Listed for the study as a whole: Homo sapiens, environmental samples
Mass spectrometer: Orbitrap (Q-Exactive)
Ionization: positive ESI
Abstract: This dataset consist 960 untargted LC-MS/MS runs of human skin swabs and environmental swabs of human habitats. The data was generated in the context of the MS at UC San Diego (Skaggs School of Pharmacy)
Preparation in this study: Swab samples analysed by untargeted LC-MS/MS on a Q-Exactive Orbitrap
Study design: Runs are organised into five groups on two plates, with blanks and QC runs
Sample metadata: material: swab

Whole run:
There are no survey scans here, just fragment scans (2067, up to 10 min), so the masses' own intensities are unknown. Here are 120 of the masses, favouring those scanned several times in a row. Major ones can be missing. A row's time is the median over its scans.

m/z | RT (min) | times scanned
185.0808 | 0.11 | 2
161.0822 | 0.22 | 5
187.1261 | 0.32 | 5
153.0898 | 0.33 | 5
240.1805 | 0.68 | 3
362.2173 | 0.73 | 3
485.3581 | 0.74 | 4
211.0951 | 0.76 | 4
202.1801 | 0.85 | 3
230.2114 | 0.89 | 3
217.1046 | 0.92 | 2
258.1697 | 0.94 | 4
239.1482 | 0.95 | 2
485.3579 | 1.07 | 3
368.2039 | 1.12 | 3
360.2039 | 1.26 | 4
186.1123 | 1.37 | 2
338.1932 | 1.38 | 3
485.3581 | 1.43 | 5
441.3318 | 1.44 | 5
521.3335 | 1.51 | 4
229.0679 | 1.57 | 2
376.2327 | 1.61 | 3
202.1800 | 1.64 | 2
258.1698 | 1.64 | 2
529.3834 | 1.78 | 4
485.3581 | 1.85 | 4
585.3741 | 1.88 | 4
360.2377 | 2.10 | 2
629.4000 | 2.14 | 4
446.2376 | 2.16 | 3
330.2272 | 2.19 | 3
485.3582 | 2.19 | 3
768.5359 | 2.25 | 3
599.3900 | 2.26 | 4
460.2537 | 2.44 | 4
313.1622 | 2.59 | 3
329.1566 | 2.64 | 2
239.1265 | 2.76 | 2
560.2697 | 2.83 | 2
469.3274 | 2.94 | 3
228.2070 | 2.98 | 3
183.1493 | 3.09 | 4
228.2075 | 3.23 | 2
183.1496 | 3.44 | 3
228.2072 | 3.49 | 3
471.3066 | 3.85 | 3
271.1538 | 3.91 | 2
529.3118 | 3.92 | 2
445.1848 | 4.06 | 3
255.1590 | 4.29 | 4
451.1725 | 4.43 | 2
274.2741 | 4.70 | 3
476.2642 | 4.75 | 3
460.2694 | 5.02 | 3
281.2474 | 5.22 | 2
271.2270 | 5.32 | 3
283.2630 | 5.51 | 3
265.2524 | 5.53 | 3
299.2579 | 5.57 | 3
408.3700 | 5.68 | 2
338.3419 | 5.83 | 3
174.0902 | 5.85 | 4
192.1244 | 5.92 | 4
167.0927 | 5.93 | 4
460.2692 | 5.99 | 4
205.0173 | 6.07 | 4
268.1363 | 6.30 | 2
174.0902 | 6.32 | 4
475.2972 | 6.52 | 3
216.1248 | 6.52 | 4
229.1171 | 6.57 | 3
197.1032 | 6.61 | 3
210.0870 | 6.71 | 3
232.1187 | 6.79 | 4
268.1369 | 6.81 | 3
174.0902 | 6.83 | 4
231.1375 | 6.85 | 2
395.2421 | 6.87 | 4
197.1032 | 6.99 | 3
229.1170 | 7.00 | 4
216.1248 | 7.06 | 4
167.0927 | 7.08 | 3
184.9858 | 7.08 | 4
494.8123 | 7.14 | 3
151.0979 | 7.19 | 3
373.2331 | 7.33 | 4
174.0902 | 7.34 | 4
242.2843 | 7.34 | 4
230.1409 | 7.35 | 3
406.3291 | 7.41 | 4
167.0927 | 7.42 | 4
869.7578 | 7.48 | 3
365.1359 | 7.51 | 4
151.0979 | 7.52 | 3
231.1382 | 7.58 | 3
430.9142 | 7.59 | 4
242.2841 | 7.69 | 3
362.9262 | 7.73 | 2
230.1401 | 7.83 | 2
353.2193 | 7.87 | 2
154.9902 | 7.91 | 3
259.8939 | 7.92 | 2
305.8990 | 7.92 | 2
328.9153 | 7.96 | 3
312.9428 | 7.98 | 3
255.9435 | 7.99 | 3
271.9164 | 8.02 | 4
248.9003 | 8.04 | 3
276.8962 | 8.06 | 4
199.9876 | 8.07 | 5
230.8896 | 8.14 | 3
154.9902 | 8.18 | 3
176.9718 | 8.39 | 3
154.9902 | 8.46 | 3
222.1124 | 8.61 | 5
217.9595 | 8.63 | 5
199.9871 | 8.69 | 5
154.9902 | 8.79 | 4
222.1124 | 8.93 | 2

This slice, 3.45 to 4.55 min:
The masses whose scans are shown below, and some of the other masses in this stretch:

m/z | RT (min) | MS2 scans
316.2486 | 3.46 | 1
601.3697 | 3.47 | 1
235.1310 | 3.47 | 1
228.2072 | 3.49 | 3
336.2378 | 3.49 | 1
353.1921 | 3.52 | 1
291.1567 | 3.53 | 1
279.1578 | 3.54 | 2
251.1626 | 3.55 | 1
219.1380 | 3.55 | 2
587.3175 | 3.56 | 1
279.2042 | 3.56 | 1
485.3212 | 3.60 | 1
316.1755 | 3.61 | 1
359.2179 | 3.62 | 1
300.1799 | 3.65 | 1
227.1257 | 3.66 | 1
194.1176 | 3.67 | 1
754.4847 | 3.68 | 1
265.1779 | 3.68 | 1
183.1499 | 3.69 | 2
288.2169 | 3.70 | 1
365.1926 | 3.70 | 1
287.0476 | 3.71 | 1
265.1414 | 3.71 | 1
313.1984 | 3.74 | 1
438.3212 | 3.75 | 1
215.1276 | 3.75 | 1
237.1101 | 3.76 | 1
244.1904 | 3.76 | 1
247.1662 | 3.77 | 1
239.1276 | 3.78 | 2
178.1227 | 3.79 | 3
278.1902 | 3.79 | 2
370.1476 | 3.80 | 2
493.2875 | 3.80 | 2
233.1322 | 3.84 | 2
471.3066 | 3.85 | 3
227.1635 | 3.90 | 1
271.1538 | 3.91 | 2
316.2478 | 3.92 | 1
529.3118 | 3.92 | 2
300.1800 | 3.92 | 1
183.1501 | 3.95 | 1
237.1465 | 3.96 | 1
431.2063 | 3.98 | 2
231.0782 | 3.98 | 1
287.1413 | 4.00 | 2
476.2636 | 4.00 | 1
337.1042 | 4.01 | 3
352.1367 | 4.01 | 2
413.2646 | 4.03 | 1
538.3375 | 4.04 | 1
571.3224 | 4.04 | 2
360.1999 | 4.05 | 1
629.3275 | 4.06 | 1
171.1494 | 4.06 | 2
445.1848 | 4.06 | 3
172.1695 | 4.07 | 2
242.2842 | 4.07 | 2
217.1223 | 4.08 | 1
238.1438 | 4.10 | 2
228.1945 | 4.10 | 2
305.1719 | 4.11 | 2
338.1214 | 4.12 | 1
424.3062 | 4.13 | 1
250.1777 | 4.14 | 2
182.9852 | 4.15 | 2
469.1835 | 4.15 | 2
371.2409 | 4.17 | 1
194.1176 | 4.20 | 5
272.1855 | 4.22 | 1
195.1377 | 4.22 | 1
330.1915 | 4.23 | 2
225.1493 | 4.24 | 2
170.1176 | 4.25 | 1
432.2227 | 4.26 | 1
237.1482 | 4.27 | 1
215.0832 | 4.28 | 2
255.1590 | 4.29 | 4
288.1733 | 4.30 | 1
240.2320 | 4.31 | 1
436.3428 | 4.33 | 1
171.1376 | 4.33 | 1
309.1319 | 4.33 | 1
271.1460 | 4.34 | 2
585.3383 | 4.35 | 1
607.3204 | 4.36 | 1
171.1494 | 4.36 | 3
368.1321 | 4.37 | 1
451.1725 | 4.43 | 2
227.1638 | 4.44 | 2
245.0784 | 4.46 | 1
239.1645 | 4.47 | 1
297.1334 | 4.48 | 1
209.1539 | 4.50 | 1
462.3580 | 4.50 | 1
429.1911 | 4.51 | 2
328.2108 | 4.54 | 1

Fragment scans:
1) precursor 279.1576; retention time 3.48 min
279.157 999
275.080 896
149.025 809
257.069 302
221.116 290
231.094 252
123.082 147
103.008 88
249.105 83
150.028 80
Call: No confident match or formula.

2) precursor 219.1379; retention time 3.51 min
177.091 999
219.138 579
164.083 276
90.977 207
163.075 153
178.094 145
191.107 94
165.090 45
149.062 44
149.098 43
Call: Ion C14H19O2+, likely [M+H]+ of C14H18O2; structure open.
Annotated peaks: m/z 163.075 C10H11O2+ (loss of C4H8) | m/z 164.083 C10H12O2+• | m/z 177.091 C11H13O2+ (loss of C3H6) | m/z 191.107 C12H15O2+ (loss of C2H4) | m/z 219.138 C14H19O2+ (precursor)
Possible structures for C14H18O2 [M+H]+ (probability): 2,2,7,7-tetramethyl-3,6-dihydrofuro[3,2-g][1]benzofuran, CC1(C)Cc2ccc3c(c2O1)OC(C)(C)C3 (0.22) | 2,2-dimethyl-7-(2-methylprop-2-enoxy)-3H-1-benzofuran, C=C(C)COc1cccc2c1OC(C)(C)C2 (0.16) | 3,8-dimethyl-2,3,4,7,8,9-hexahydropyrano[2,3-g]chromene, CC1COc2cc3c(cc2C1)OCC(C)C3 (0.06) | not listed (0.56)

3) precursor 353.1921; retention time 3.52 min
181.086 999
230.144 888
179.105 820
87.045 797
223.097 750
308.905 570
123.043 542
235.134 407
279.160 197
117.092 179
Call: Low-mass fragments fit 117.092 C6H13O2+, 87.045 C4H7O2+.

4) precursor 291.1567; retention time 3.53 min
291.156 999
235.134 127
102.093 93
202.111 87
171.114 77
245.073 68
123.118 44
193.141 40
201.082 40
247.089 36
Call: Ion formula probably C15H24NaO4+. This scan alone may not settle the call.

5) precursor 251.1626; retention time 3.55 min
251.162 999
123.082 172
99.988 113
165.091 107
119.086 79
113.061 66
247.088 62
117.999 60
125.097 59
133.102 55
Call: Unknown.

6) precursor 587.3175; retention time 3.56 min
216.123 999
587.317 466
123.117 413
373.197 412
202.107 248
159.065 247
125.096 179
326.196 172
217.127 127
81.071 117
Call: Low-mass fragments fit 81.071 C6H9+.

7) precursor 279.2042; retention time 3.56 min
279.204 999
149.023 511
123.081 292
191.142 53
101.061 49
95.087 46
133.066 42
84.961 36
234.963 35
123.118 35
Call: The ion is C14H28N2NaO2+. Another ion of the same compound would help confirm this.

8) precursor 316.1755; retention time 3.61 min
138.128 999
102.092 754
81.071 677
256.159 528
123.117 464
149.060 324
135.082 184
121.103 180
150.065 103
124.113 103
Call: Ion formula probably C15H26NO6+. This spectrum alone may not be enough to confirm it.
Annotated peaks: m/z 81.071 C6H9+ | m/z 149.060 C9H9O2+

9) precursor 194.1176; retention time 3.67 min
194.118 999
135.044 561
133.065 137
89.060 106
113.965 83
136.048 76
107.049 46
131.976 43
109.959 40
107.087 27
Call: The ion is C11H16NO2+.
Annotated peaks: m/z 107.049 C7H7O+ (loss of C4H9NO) | m/z 133.065 C9H9O+ (loss of C2H7NO) | m/z 135.044 C8H7O2+ (loss of C3H9N) | m/z 194.118 C11H16NO2+ (precursor)

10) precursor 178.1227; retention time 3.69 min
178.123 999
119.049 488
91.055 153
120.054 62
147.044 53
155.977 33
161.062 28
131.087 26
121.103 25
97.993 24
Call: The ion is C11H16NO+.
Annotated peaks: m/z 91.055 C7H7+ (loss of C4H9NO) | m/z 119.049 C8H7O+ (loss of C3H9N) | m/z 178.123 C11H16NO+ (precursor)

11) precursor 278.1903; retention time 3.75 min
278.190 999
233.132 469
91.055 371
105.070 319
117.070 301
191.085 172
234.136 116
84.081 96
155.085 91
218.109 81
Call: Putatively Amitriptyline (C20H23N, [M+H]+): CN(C)CCC=C1c2ccccc2CCc2ccccc21. Compound class: Benzenoids > Dibenzocycloheptenes.
Annotated peaks: m/z 84.081 C5H10N+ | m/z 91.055 C7H7+ benzyl/tropylium | m/z 105.070 C8H9+ | m/z 117.070 C9H9+ | m/z 155.085 C12H11+ | m/z 191.085 C15H11+ (loss of C5H13N) | m/z 218.109 C17H14+• | m/z 233.132 C18H17+ (loss of C2H7N) | m/z 278.190 C20H24N+ (precursor)

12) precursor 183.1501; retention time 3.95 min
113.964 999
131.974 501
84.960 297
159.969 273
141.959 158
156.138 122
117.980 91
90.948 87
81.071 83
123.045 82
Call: Ion formula probably C10H19N2O+. This spectrum alone may not be enough to confirm it. Much of the strong signal is not assigned to this ion.

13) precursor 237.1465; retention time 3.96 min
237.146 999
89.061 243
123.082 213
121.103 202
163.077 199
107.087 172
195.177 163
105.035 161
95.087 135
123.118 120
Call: Ion formula probably C12H22NaO3+. Another ion of the same compound would help confirm this.

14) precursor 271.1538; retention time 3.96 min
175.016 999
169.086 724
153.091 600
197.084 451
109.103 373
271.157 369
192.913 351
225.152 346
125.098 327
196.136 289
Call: Ion C14H23O5+, likely [M+H]+ of C14H22O5; structure open. Much of the strong signal is not assigned to this ion.

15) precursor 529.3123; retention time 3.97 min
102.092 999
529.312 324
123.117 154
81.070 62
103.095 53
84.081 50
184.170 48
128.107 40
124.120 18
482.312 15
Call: Low-mass fragments fit 102.092 C5H12NO+, 84.081 C5H10N+, 81.070 C6H9+. Candidate ion formulas, none certain: C26H45N2O9+ 0.37.

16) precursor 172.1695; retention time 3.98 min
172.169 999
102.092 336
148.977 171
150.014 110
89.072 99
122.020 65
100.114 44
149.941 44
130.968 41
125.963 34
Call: Ion C10H22NO+, likely [M+H]+ of C10H21NO; structure open.

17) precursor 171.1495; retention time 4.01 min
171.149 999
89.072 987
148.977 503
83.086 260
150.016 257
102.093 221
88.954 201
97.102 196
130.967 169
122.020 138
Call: Ion C9H19N2O+, likely [M+H]+ of C9H18N2O; structure open.

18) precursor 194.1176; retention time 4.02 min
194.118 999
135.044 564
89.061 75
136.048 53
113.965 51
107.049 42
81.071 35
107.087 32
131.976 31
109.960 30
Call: The ion is C11H16NO2+. This scan alone may not settle the call.
Annotated peaks: m/z 107.049 C7H7O+ (loss of C4H9NO) | m/z 135.044 C8H7O2+ (loss of C3H9N) | m/z 194.118 C11H16NO2+ (precursor)

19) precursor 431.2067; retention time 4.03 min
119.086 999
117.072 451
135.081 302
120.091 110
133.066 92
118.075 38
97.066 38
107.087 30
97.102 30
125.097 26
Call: The ion is C24H31O7+. This scan alone may not settle the call.
Annotated peaks: m/z 119.086 C9H11+ | m/z 135.081 C9H11O+

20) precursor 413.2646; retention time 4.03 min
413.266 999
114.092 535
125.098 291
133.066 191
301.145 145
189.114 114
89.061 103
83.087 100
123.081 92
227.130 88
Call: The ion is C24H38NaO4+. This scan alone may not settle the call.

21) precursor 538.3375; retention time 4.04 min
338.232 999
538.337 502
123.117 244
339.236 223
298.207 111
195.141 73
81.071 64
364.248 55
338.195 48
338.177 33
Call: Low-mass fragments fit 81.071 C6H9+.

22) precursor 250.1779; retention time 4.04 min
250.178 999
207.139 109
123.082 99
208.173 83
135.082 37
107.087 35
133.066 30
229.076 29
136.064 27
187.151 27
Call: The ion is C13H25NNaO2+. Another ion of the same compound would help confirm this.

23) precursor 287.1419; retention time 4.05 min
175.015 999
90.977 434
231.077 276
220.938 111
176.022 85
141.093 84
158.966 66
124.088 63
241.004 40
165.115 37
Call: Ion formula probably C14H24O4P+.
Annotated peaks: m/z 175.015 C6H8O4P+ | m/z 231.077 C10H16O4P+ (loss of C4H8)
Possible structures for C14H23O4P [M+H]+ (probability): dibutyl phenyl phosphate, CCCCOP(=O)(OCCCC)Oc1ccccc1 (0.38) | not listed (0.62)

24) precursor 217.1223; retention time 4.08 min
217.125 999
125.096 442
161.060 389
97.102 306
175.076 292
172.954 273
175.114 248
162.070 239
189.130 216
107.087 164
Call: Neutral losses: C3H6 to 175.076, C4H8 to 161.060. Candidate ion formulas, none certain: C14H17O2+ 0.86. Assuming C14H17O2+: fragments: 175.076 C11H11O2+, 161.060 C10H9O2+, 125.096 C8H13O+, 97.102 C7H13+.

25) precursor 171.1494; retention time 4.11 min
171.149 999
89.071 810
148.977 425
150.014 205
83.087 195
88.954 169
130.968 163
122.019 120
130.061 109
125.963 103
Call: Ion C9H19N2O+, likely [M+H]+ of C9H18N2O; structure open.

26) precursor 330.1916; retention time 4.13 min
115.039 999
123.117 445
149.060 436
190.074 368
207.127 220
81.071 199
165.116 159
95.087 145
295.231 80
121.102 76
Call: Ion formula probably C16H28NO6+. Another ion of the same compound would help confirm this.
Annotated peaks: m/z 115.039 C5H7O3+ | m/z 121.102 C9H13+ | m/z 149.060 C9H9O2+ | m/z 165.116 C10H15NO+•

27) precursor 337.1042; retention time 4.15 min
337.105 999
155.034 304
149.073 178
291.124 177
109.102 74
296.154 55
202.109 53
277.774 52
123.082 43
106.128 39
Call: The ion is C18H18NaO5+. Another ion of the same compound would help confirm this.

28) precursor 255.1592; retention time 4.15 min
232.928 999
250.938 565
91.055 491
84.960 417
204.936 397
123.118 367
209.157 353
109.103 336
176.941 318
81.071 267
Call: Low-mass fragments fit 91.055 C7H7+. Commonly read as 91.055 (benzyl or tropylium), though other structures fit.

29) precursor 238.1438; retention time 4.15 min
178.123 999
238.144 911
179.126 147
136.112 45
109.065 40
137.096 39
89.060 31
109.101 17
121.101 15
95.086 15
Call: Ion C13H20NO3+, likely [M+H]+ of C13H19NO3; structure open.
Annotated peaks: m/z 109.065 C7H9O+ | m/z 136.112 C9H14N+ | m/z 178.123 C11H16NO+ (loss of C2H4O2) | m/z 238.144 C13H20NO3+ (precursor)

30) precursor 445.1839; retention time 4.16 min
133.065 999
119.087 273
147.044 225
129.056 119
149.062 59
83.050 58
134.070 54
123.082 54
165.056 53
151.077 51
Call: Ion formula probably C24H29O8+. This scan alone may not settle the call.
Annotated peaks: m/z 133.065 C9H9O+ | m/z 147.044 C9H7O2+

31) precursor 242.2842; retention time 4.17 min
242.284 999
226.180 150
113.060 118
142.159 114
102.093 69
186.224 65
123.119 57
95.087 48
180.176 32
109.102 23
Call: The ion is C16H36N+.

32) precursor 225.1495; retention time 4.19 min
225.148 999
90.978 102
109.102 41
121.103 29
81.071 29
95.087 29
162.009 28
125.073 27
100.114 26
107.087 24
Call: The ion is C13H21O3+. This scan alone may not settle the call.

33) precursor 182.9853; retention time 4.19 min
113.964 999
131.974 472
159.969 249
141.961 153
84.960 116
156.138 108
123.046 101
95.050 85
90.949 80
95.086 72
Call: Likely inorganic or metal-containing ion.

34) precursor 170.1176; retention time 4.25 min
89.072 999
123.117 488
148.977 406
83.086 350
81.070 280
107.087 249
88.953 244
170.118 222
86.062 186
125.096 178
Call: Ion formula probably C9H16NO2+. This spectrum alone may not be enough to confirm it. Much of the strong signal is not assigned to this ion.

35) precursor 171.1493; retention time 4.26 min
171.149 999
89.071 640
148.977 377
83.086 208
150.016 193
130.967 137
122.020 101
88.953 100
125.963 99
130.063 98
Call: Ion C9H19N2O+, likely [M+H]+ of C9H18N2O; structure open.

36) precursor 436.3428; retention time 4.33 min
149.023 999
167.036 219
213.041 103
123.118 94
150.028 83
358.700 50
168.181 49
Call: Ion C26H46NO4+, likely [M+NH4]+ of C26H42O4; structure open. Likely class: Benzene and substituted derivatives.
Annotated peaks: m/z 149.023 C8H5O3+
Possible structures for C26H42O4 [M+NH4]+ (probability): Dinonyl phthalate, CCCCCCCCCOC(=O)c1ccccc1C(=O)OCCCCCCCCC (0.10) | dinonan-2-yl benzene-1,3-dicarboxylate, CCCCCCCC(C)OC(=O)c1cccc(C(=O)OC(C)CCCCCCC)c1 (0.03) | Di(2,6-dimethyl-4-heptyl) phthalate, CC(C)CC(CC(C)C)OC(=O)c1ccccc1C(=O)OC(CC(C)C)CC(C)C (0.03) | not listed (0.84)

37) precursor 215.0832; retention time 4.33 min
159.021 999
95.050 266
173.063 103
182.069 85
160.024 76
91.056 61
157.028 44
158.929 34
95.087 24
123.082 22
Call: Neutral losses: C4H8 to 159.021. Low-mass fragments fit 95.050 C6H7O+.

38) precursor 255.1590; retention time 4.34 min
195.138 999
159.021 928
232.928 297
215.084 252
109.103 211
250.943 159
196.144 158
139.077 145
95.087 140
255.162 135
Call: The ion is C14H23O4+. This scan alone may not settle the call. Much of the strong signal is not assigned to this ion.

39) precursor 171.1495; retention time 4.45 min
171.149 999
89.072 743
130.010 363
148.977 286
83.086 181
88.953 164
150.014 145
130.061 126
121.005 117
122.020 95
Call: Ion C9H19N2O+, likely [M+H]+ of C9H18N2O; structure open.

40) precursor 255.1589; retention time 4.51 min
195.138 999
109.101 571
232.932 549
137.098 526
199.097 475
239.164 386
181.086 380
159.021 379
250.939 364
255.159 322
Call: Ion C14H23O4+, likely [M+H]+ of C14H22O4; structure open.

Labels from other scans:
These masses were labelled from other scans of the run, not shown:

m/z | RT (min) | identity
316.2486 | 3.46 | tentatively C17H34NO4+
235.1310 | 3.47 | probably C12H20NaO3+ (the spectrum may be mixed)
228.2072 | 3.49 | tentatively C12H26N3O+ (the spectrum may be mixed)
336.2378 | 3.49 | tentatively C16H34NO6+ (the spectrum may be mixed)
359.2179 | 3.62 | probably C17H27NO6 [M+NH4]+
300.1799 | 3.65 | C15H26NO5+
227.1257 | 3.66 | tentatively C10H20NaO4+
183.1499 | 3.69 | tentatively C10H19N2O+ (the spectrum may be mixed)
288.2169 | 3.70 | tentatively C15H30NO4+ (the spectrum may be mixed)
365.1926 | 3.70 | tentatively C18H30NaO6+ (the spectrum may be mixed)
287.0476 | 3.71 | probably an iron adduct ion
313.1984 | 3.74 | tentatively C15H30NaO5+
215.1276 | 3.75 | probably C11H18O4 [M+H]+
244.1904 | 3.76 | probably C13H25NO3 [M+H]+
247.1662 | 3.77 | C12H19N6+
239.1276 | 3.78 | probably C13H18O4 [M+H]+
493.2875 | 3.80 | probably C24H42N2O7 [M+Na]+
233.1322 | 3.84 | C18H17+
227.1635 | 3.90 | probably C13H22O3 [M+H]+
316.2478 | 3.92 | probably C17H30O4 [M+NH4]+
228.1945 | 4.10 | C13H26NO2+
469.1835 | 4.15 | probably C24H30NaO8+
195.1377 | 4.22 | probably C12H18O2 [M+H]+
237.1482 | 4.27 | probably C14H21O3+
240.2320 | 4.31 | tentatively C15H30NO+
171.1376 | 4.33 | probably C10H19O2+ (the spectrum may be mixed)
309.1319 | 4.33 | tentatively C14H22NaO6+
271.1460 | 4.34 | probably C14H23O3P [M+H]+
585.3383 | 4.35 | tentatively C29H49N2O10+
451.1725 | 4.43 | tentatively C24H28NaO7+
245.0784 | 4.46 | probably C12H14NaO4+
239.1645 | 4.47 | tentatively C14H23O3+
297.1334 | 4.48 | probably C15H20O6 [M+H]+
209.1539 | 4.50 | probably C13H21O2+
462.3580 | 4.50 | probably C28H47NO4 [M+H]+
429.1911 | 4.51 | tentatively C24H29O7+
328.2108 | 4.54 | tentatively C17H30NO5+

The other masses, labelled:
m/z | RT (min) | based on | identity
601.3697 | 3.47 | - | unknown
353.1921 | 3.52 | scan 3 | unknown
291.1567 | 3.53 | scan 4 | tentatively C15H24NaO4+
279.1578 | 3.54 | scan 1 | unknown
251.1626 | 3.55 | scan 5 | unknown
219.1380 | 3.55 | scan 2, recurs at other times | probably C14H18O2 [M+H]+ (perhaps background, or a peak's tail)
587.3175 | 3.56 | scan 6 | unknown
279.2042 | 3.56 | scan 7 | probably C14H28N2NaO2+
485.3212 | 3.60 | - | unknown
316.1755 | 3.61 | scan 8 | tentatively C15H26NO6+
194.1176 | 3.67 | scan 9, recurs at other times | C11H16NO2+ (perhaps background, or a peak's tail)
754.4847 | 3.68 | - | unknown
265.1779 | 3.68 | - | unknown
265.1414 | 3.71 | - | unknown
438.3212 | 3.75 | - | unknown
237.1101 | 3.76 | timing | probably [M+Na]+ of the molecule that gives 215.1276 (C11H18O4)
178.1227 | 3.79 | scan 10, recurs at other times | C11H16NO+ (perhaps background, or a peak's tail)
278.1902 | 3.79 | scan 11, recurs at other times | putatively Amitriptyline, C20H23N [M+H]+ (perhaps background, or a peak's tail)
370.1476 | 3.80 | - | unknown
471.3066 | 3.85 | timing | probably [M+H]+ of the molecule that gives 493.2875 (C24H42N2O7)
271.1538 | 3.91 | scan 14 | probably C14H22O5 [M+H]+ (the spectrum may be mixed)
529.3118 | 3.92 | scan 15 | unknown
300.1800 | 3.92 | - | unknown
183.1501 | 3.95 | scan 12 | tentatively C10H19N2O+ (the spectrum may be mixed)
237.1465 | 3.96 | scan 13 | tentatively C12H22NaO3+
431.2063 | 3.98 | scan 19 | probably C24H31O7+
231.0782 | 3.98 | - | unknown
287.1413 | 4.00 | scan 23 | tentatively C14H24O4P+
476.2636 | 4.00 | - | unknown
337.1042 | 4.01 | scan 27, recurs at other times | probably C18H18NaO5+ (perhaps background, or a peak's tail)
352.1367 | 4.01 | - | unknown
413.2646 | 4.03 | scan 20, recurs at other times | probably C24H38NaO4+ (perhaps background, or a peak's tail)
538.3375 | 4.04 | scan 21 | unknown
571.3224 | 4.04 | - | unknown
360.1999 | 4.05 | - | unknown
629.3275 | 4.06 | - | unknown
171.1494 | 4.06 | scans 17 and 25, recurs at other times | probably C9H18N2O [M+H]+ (perhaps background, or a peak's tail)
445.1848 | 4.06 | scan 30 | tentatively C24H29O8+
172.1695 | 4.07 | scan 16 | probably C10H21NO [M+H]+
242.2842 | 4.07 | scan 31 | probably C16H36N+
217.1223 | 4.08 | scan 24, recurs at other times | unknown (perhaps background, or a peak's tail)
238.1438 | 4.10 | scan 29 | probably C13H19NO3 [M+H]+
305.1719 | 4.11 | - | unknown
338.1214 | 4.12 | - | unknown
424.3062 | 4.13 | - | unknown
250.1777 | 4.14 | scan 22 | probably C13H25NNaO2+
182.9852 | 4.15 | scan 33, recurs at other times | probably an inorganic or metal-containing ion (perhaps background, or a peak's tail)
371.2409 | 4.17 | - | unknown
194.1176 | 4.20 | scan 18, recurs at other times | probably C11H16NO2+ (perhaps background, or a peak's tail)
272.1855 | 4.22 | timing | probably [M+NH4]+ of the molecule that gives 255.1590 (C14H22O4)
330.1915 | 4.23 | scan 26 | tentatively C16H28NO6+
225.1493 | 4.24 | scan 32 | probably C13H21O3+
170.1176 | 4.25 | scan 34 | tentatively C9H16NO2+ (the spectrum may be mixed)
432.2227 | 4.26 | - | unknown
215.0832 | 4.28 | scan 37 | unknown
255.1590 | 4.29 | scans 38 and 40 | probably C14H22O4 [M+H]+
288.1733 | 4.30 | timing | probably [M+NH4]+ of the molecule that gives 271.1460 (C14H23O3P)
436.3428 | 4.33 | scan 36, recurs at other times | probably C26H42O4 [M+NH4]+ (perhaps background, or a peak's tail)
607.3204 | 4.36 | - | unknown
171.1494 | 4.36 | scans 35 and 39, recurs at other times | probably C9H18N2O [M+H]+ (perhaps background, or a peak's tail)
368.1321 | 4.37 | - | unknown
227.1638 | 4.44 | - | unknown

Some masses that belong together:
- At 3.75 min, 2 masses probably come from one molecule, C11H18O4: 215.1276 [M+H]+ and 237.1101 [M+Na]+.
- At 3.80 min, 2 masses probably come from one molecule, C24H42N2O7: 493.2875 [M+Na]+ and 471.3066 [M+H]+.
- At 4.29 min, 2 masses probably come from one molecule, C14H22O4: 255.1590 [M+H]+ and 272.1855 [M+NH4]+.
- At 4.34 min, 2 masses probably come from one molecule, C14H23O3P: 271.1460 [M+H]+ and 288.1733 [M+NH4]+.